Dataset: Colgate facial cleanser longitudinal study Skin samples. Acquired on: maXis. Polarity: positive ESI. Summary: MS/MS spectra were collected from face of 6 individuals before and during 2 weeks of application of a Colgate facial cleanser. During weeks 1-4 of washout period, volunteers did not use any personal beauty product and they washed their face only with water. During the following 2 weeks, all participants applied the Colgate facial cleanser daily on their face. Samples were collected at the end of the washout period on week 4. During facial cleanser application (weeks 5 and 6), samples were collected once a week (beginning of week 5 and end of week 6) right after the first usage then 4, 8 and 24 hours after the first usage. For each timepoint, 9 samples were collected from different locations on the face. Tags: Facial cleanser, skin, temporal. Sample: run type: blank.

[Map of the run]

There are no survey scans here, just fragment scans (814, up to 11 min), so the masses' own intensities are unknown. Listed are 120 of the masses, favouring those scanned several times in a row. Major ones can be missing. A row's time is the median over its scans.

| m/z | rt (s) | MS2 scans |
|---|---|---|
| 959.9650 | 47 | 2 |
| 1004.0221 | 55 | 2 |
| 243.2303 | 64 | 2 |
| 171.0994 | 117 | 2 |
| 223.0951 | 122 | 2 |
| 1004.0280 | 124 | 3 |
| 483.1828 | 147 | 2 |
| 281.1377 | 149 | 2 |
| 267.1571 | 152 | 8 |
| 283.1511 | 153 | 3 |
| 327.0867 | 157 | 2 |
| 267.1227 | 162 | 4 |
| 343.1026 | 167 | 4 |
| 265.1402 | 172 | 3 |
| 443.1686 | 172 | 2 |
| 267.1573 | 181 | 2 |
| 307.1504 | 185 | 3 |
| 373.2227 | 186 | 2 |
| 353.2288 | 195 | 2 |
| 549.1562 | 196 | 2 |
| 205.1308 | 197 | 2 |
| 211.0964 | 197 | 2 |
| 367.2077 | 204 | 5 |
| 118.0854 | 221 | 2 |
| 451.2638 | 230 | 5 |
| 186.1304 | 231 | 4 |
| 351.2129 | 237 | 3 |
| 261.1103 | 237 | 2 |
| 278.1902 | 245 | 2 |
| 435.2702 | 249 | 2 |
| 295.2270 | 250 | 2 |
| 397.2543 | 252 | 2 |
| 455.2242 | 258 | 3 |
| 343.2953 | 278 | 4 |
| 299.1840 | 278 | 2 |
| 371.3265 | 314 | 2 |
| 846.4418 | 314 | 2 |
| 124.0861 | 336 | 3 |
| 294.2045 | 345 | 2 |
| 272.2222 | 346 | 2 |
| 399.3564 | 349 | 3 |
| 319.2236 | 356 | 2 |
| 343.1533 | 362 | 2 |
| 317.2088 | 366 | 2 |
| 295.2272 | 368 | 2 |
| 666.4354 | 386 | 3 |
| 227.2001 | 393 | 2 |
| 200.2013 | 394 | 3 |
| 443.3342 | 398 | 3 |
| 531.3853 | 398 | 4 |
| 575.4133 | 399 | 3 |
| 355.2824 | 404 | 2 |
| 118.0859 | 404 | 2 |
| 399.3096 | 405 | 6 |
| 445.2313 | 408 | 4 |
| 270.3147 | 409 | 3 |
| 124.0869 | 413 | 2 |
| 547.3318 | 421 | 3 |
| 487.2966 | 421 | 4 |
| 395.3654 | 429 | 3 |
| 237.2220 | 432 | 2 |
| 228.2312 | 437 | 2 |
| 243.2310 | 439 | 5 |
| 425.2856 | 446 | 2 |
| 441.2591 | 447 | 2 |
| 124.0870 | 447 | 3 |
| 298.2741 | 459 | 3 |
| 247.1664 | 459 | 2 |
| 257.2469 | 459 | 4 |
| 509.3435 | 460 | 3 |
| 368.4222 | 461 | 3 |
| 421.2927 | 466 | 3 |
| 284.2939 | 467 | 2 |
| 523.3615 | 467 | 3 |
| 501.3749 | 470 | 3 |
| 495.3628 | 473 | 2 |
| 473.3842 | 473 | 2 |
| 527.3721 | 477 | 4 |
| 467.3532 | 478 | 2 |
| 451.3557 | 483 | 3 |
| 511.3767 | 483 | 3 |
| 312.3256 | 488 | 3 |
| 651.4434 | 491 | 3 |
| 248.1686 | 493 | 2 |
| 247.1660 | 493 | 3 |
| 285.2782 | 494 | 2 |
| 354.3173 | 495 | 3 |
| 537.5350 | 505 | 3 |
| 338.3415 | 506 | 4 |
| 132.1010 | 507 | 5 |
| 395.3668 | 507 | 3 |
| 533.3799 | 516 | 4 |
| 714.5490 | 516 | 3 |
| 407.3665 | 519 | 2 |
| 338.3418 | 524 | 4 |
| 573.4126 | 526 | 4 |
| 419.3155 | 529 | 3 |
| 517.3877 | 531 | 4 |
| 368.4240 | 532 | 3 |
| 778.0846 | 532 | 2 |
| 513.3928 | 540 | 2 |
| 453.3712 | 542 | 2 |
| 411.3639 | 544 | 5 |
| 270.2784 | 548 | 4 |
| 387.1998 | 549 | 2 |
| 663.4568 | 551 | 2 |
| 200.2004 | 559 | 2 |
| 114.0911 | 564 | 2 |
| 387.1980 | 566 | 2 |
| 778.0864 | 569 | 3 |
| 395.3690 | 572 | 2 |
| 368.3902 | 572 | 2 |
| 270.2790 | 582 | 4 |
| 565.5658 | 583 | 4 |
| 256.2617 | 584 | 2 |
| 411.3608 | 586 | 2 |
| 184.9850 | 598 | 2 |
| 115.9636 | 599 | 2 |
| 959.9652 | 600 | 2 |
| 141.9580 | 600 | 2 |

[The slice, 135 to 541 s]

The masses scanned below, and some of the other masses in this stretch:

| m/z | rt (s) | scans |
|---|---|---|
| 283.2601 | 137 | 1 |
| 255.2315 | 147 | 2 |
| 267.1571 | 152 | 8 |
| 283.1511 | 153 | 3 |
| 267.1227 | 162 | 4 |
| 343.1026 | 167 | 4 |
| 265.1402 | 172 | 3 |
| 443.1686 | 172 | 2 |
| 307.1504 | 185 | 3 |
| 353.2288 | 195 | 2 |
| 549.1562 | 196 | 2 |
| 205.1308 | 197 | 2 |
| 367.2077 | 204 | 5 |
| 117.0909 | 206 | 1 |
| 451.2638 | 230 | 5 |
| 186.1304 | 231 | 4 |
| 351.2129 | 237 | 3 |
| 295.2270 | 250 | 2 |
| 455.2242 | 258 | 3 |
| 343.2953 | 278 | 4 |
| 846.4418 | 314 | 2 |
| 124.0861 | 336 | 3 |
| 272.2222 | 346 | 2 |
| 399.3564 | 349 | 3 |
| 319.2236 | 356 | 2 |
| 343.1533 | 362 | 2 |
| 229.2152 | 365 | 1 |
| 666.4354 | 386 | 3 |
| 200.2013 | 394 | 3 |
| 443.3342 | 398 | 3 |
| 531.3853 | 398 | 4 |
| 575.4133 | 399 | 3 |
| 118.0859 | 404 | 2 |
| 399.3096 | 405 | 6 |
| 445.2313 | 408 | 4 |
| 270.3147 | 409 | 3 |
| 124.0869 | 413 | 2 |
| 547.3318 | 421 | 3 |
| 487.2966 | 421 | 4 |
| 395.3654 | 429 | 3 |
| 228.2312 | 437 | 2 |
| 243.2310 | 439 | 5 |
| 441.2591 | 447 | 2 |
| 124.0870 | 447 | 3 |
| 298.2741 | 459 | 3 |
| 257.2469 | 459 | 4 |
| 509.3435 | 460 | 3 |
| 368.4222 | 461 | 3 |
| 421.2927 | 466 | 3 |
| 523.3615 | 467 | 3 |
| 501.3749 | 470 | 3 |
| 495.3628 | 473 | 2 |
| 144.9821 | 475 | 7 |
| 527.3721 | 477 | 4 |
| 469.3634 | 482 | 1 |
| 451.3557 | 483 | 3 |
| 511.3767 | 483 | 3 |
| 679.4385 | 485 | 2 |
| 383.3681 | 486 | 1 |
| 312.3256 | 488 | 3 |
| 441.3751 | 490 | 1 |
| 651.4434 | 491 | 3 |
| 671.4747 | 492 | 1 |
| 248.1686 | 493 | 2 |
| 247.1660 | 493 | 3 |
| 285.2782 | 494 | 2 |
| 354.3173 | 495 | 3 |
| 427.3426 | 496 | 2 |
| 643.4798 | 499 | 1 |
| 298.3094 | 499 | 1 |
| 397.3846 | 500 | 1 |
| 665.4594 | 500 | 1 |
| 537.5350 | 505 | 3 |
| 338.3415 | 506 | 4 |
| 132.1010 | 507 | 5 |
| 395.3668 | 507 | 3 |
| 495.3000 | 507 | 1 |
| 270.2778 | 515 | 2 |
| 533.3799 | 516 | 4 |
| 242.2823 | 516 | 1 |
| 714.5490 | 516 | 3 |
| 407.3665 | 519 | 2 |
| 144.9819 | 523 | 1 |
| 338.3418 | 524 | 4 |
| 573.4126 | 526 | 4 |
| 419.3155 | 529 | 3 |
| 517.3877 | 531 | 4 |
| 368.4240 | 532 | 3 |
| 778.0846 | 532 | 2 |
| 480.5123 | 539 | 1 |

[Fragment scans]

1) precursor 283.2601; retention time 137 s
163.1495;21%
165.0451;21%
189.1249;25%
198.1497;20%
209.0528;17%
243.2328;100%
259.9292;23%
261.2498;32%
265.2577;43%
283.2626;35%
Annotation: Ion formula probably C18H35O2+. This scan alone may not settle the call.

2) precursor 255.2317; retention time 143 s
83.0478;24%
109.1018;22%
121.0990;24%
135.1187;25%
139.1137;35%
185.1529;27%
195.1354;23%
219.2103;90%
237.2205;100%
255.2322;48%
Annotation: Ion C16H31O2+, likely [M+H]+ of C16H30O2; structure open. Estimated probability 0.93.
Assigned peaks: 83.0478 C5H7O+; 109.1018 C8H13+; 185.1529 C11H21O2+ (loss of C5H10); 219.2103 C16H27+ (loss of 2 H2O); 237.2205 C16H29O+ (loss of H2O); 255.2322 C16H31O2+ (precursor)

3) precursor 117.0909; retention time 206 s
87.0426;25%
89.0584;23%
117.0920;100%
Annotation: Ion formula probably C6H13O2+. This scan alone may not settle the call.

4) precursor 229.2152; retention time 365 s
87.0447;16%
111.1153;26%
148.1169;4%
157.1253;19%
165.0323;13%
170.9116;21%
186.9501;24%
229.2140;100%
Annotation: Ion C14H29O2+, likely [M+H]+ of C14H28O2; structure open.

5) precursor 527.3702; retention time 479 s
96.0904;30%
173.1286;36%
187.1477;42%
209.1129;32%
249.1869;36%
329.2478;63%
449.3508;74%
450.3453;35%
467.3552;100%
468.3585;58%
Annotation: Ion formula probably C33H51O5+. This scan alone may not settle the call.

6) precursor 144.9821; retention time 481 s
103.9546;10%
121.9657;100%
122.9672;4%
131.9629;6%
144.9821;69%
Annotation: Ion formula probably C5H2N2NaS+. This scan alone may not settle the call. Much of the strong signal is not assigned to this ion.

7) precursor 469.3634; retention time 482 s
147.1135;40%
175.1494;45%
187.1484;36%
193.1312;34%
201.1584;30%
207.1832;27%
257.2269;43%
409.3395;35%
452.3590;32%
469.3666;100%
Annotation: Ion formula probably C31H49O3+. This scan alone may not settle the call. Much of the strong signal is not assigned to this ion.

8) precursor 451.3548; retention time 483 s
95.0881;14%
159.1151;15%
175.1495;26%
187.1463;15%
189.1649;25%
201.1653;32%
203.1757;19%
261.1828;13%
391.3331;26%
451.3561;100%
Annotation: Ion formula C31H47O2+; adduct and structure open. This scan alone may not settle the call.

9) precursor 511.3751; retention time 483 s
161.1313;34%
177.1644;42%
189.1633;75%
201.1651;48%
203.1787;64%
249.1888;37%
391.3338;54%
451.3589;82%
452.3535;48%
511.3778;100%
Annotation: Ion formula probably C33H51O4+.

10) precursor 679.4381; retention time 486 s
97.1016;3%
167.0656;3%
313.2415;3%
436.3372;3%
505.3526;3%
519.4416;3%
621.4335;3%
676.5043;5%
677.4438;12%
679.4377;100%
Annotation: Ion formula C36H64NaO10+; adduct and structure open. Another ion of the same compound would help confirm this.

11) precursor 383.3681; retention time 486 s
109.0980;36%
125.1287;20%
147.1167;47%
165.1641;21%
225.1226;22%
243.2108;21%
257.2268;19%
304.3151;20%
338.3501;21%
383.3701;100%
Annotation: Ion formula probably C28H47+. This scan alone may not settle the call.

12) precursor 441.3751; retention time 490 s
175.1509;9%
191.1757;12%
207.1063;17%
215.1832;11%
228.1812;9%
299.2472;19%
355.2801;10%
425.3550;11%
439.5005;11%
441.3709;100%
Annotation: Ion formula probably C30H49O2+. This scan alone may not settle the call.

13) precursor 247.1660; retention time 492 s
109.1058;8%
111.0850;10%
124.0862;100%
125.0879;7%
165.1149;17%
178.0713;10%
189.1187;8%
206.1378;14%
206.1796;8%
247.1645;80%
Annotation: Ion formula C12H19N6+; adduct and structure open. This scan alone may not settle the call. Estimated probability 0.96.
Assigned peaks: 124.0862 C6H10N3+; 247.1645 C12H19N6+ (precursor)

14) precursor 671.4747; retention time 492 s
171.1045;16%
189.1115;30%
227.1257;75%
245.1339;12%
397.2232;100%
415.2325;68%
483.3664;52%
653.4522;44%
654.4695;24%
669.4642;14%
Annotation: Ion formula probably C37H67O10+.
Assigned peaks: 189.1115 C9H17O4+; 227.1257 C12H19O4+; 245.1339 C19H17+; 397.2232 C21H33O7+; 415.2325 C21H35O8+; 483.3664 C28H51O6+

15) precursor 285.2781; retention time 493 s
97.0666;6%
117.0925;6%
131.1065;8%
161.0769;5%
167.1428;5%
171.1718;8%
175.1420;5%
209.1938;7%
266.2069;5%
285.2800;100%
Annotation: Ion formula probably C18H37O2+.

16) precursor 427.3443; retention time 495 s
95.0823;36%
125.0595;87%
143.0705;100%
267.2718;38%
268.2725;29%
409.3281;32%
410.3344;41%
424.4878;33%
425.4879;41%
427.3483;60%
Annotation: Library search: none. No formula scored well.

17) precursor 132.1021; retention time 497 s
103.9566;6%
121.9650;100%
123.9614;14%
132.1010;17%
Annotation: Ion formula probably C6H14NO2+. Much of the strong signal is not assigned to this ion.

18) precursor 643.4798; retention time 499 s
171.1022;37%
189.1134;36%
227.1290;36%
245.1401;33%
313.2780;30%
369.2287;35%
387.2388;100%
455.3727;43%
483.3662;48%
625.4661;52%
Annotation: Ion formula probably C36H67O9+.
Assigned peaks: 171.1022 C9H15O3+; 189.1134 C9H17O4+; 227.1290 C12H19O4+; 369.2287 C20H33O6+; 387.2388 C20H35O7+; 455.3727 C27H51O5+; 483.3662 C28H51O6+; 625.4661 C36H65O8+ (loss of H2O)

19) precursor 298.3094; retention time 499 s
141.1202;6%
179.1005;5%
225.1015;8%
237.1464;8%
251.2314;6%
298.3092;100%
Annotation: Ion formula probably C19H40NO+.

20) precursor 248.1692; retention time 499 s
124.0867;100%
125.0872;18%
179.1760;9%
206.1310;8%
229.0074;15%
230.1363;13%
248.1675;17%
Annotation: Ion C12H19N6+, likely [M+H]+ of C12H18N6; structure open. What was isolated is the M+1 isotope of that ion. Estimated probability 0.89.

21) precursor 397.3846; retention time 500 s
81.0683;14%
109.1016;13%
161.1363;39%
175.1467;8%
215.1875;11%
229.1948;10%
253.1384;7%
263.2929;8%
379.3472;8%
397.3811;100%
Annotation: Ion formula probably C29H49+. This scan alone may not settle the call.

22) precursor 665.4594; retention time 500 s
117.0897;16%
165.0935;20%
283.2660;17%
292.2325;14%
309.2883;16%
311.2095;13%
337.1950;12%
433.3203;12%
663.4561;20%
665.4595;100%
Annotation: Ion formula C36H66NaO9+; adduct and structure open. Another ion of the same compound would help confirm this.

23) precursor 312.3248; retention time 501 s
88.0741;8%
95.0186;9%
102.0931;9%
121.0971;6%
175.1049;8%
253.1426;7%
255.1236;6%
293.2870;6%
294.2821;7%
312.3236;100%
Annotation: Ion formula probably C20H42NO+. This scan alone may not settle the call.

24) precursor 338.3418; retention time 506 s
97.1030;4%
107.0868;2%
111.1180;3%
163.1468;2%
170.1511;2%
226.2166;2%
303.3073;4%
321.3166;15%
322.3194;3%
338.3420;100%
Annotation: Ion formula C22H44NO+; adduct and structure open. This scan alone may not settle the call.

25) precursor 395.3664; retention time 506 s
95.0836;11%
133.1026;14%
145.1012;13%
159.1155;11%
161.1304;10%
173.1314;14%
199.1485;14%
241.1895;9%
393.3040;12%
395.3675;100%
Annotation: Ion formula probably C29H47+.

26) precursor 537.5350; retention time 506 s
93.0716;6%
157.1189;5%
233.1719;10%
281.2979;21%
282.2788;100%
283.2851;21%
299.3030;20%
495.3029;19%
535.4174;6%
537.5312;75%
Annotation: Ion formula probably C34H69N2O2+. Estimated probability 0.58.
Ranked candidates for C34H68N2O2 [M+H]+: N-[2-(hexadecanoylamino)ethyl]hexadecanamide, CCCCCCCCCCCCCCCC(=O)NCCNC(=O)CCCCCCCCCCCCCCC 29%; something else 71%
Assigned peaks: 282.2788 C18H36NO+; 299.3030 C18H39N2O+; 537.5312 C34H69N2O2+ (precursor)

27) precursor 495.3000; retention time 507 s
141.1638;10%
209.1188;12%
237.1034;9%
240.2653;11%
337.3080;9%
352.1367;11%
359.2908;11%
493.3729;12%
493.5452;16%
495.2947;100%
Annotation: Ion formula C29H45NaO3P+; adduct and structure open. Another ion of the same compound would help confirm this.

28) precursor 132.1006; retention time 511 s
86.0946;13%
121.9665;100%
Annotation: Ion formula probably C6H14NO2+. This scan alone may not settle the call. Much of the strong signal is not assigned to this ion.

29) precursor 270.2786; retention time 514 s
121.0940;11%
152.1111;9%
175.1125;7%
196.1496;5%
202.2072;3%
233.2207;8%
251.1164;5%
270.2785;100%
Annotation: Ion formula probably C17H36NO+. This scan alone may not settle the call.

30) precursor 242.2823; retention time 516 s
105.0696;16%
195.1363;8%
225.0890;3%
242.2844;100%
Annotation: Ion formula probably C16H36N+. This scan alone may not settle the call.

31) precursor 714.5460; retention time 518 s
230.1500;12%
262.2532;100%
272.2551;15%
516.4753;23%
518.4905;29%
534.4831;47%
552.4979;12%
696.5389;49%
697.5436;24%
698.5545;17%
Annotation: Tentatively the lipid HexCer 34:2;O3 (C40H75NO9, [M+H]+). Estimated probability 0.56.
Assigned peaks: 262.2532 C18H32N+; 516.4753 C34H62NO2+; 518.4905 C34H64NO2+; 534.4831 C34H64NO3+; 552.4979 C34H66NO4+; 696.5389 C40H74NO8+ (loss of H2O)

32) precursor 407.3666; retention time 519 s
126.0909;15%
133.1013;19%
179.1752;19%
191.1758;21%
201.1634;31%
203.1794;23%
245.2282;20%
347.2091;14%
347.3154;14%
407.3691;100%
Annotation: Ion formula probably C30H47+.

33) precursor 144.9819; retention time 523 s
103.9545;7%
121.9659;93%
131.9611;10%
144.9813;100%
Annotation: Likely inorganic or metal-containing ion. Estimated probability 0.80.

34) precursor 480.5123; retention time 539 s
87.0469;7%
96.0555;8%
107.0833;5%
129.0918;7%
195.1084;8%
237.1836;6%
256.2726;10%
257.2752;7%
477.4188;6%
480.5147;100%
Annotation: Ion formula probably C32H66NO+. This scan alone may not settle the call.

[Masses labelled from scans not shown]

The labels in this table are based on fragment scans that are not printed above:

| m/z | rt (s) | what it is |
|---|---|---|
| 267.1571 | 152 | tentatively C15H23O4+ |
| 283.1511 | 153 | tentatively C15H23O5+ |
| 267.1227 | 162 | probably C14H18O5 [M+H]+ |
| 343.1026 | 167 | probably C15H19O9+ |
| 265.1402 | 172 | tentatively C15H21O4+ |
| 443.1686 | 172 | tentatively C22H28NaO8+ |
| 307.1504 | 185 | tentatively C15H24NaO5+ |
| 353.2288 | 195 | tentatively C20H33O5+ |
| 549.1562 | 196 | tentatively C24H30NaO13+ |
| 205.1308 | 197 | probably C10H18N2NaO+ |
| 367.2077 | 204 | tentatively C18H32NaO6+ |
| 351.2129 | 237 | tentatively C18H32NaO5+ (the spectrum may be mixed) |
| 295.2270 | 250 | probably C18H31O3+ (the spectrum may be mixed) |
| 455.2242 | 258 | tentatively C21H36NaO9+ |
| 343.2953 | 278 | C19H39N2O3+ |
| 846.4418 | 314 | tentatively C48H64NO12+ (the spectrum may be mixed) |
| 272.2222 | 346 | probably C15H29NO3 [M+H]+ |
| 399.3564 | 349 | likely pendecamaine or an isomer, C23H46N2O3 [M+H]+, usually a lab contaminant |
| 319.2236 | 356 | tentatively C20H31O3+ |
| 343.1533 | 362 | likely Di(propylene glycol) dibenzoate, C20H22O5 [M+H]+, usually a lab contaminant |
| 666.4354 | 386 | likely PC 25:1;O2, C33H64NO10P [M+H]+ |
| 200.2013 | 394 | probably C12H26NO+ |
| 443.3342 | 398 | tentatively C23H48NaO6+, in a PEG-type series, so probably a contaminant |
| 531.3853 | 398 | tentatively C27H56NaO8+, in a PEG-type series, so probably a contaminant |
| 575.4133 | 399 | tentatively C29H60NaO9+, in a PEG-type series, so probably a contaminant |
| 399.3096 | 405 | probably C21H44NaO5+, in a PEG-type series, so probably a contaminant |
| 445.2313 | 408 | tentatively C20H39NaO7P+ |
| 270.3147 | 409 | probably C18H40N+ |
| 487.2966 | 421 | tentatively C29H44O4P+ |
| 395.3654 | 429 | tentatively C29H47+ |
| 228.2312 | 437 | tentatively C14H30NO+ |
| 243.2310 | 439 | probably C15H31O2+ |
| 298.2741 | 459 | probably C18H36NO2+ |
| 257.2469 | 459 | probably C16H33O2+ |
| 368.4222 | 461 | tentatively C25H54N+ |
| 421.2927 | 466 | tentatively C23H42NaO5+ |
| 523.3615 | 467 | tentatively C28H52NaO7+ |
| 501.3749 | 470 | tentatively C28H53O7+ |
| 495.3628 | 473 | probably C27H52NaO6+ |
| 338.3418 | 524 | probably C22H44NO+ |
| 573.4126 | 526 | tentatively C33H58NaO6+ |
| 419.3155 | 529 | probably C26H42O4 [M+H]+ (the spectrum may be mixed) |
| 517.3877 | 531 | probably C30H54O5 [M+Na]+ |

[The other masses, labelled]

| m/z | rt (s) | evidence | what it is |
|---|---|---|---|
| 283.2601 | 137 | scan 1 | tentatively C18H35O2+ |
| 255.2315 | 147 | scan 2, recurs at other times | probably C16H30O2 [M+H]+ (perhaps background, or a peak's tail) |
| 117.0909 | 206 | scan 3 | tentatively C6H13O2+ |
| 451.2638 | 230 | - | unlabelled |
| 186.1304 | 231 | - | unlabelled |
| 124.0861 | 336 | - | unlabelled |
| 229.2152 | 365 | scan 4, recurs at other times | probably C14H28O2 [M+H]+ (perhaps background, or a peak's tail) |
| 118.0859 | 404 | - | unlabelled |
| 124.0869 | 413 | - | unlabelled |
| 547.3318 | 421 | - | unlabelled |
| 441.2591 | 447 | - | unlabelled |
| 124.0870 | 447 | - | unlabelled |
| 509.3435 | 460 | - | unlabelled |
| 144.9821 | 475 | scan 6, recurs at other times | tentatively C5H2N2NaS+ (the spectrum may be mixed) (perhaps background, or a peak's tail) |
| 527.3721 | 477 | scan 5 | tentatively C33H51O5+ |
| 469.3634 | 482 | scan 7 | tentatively C31H49O3+ (the spectrum may be mixed) |
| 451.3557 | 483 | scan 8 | probably C31H47O2+ |
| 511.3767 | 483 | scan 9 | tentatively C33H51O4+ |
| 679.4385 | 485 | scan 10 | probably C36H64NaO10+ |
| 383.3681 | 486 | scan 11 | tentatively C28H47+ |
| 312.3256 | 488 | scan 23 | tentatively C20H42NO+ |
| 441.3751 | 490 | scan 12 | tentatively C30H49O2+ |
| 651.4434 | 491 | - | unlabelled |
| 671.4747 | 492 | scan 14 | tentatively C37H67O10+ |
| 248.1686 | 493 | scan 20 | perhaps an isotope peak of C12H19N6+ |
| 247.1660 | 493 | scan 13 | probably C12H19N6+ |
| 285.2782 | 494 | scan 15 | tentatively C18H37O2+ |
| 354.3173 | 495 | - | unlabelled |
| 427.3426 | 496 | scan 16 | unlabelled |
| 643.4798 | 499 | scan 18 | tentatively C36H67O9+ |
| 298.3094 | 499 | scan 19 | tentatively C19H40NO+ |
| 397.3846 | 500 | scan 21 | tentatively C29H49+ |
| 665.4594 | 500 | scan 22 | probably C36H66NaO9+ |
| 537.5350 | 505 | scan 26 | tentatively C34H69N2O2+ |
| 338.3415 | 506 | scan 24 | probably C22H44NO+ |
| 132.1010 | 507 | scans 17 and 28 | tentatively C6H14NO2+ (the spectrum may be mixed) |
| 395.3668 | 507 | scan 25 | tentatively C29H47+ |
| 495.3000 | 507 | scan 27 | probably C29H45NaO3P+ |
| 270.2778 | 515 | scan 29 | tentatively C17H36NO+ |
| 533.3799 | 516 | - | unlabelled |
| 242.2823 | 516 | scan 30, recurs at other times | tentatively C16H36N+ (perhaps background, or a peak's tail) |
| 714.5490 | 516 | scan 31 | tentatively HexCer 34:2;O3, C40H75NO9 [M+H]+ |
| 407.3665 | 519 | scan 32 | tentatively C30H47+ |
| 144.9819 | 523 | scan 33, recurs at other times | probably an inorganic or metal-containing ion (perhaps background, or a peak's tail) |
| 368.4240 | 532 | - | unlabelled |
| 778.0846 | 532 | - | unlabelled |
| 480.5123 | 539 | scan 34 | tentatively C32H66NO+ |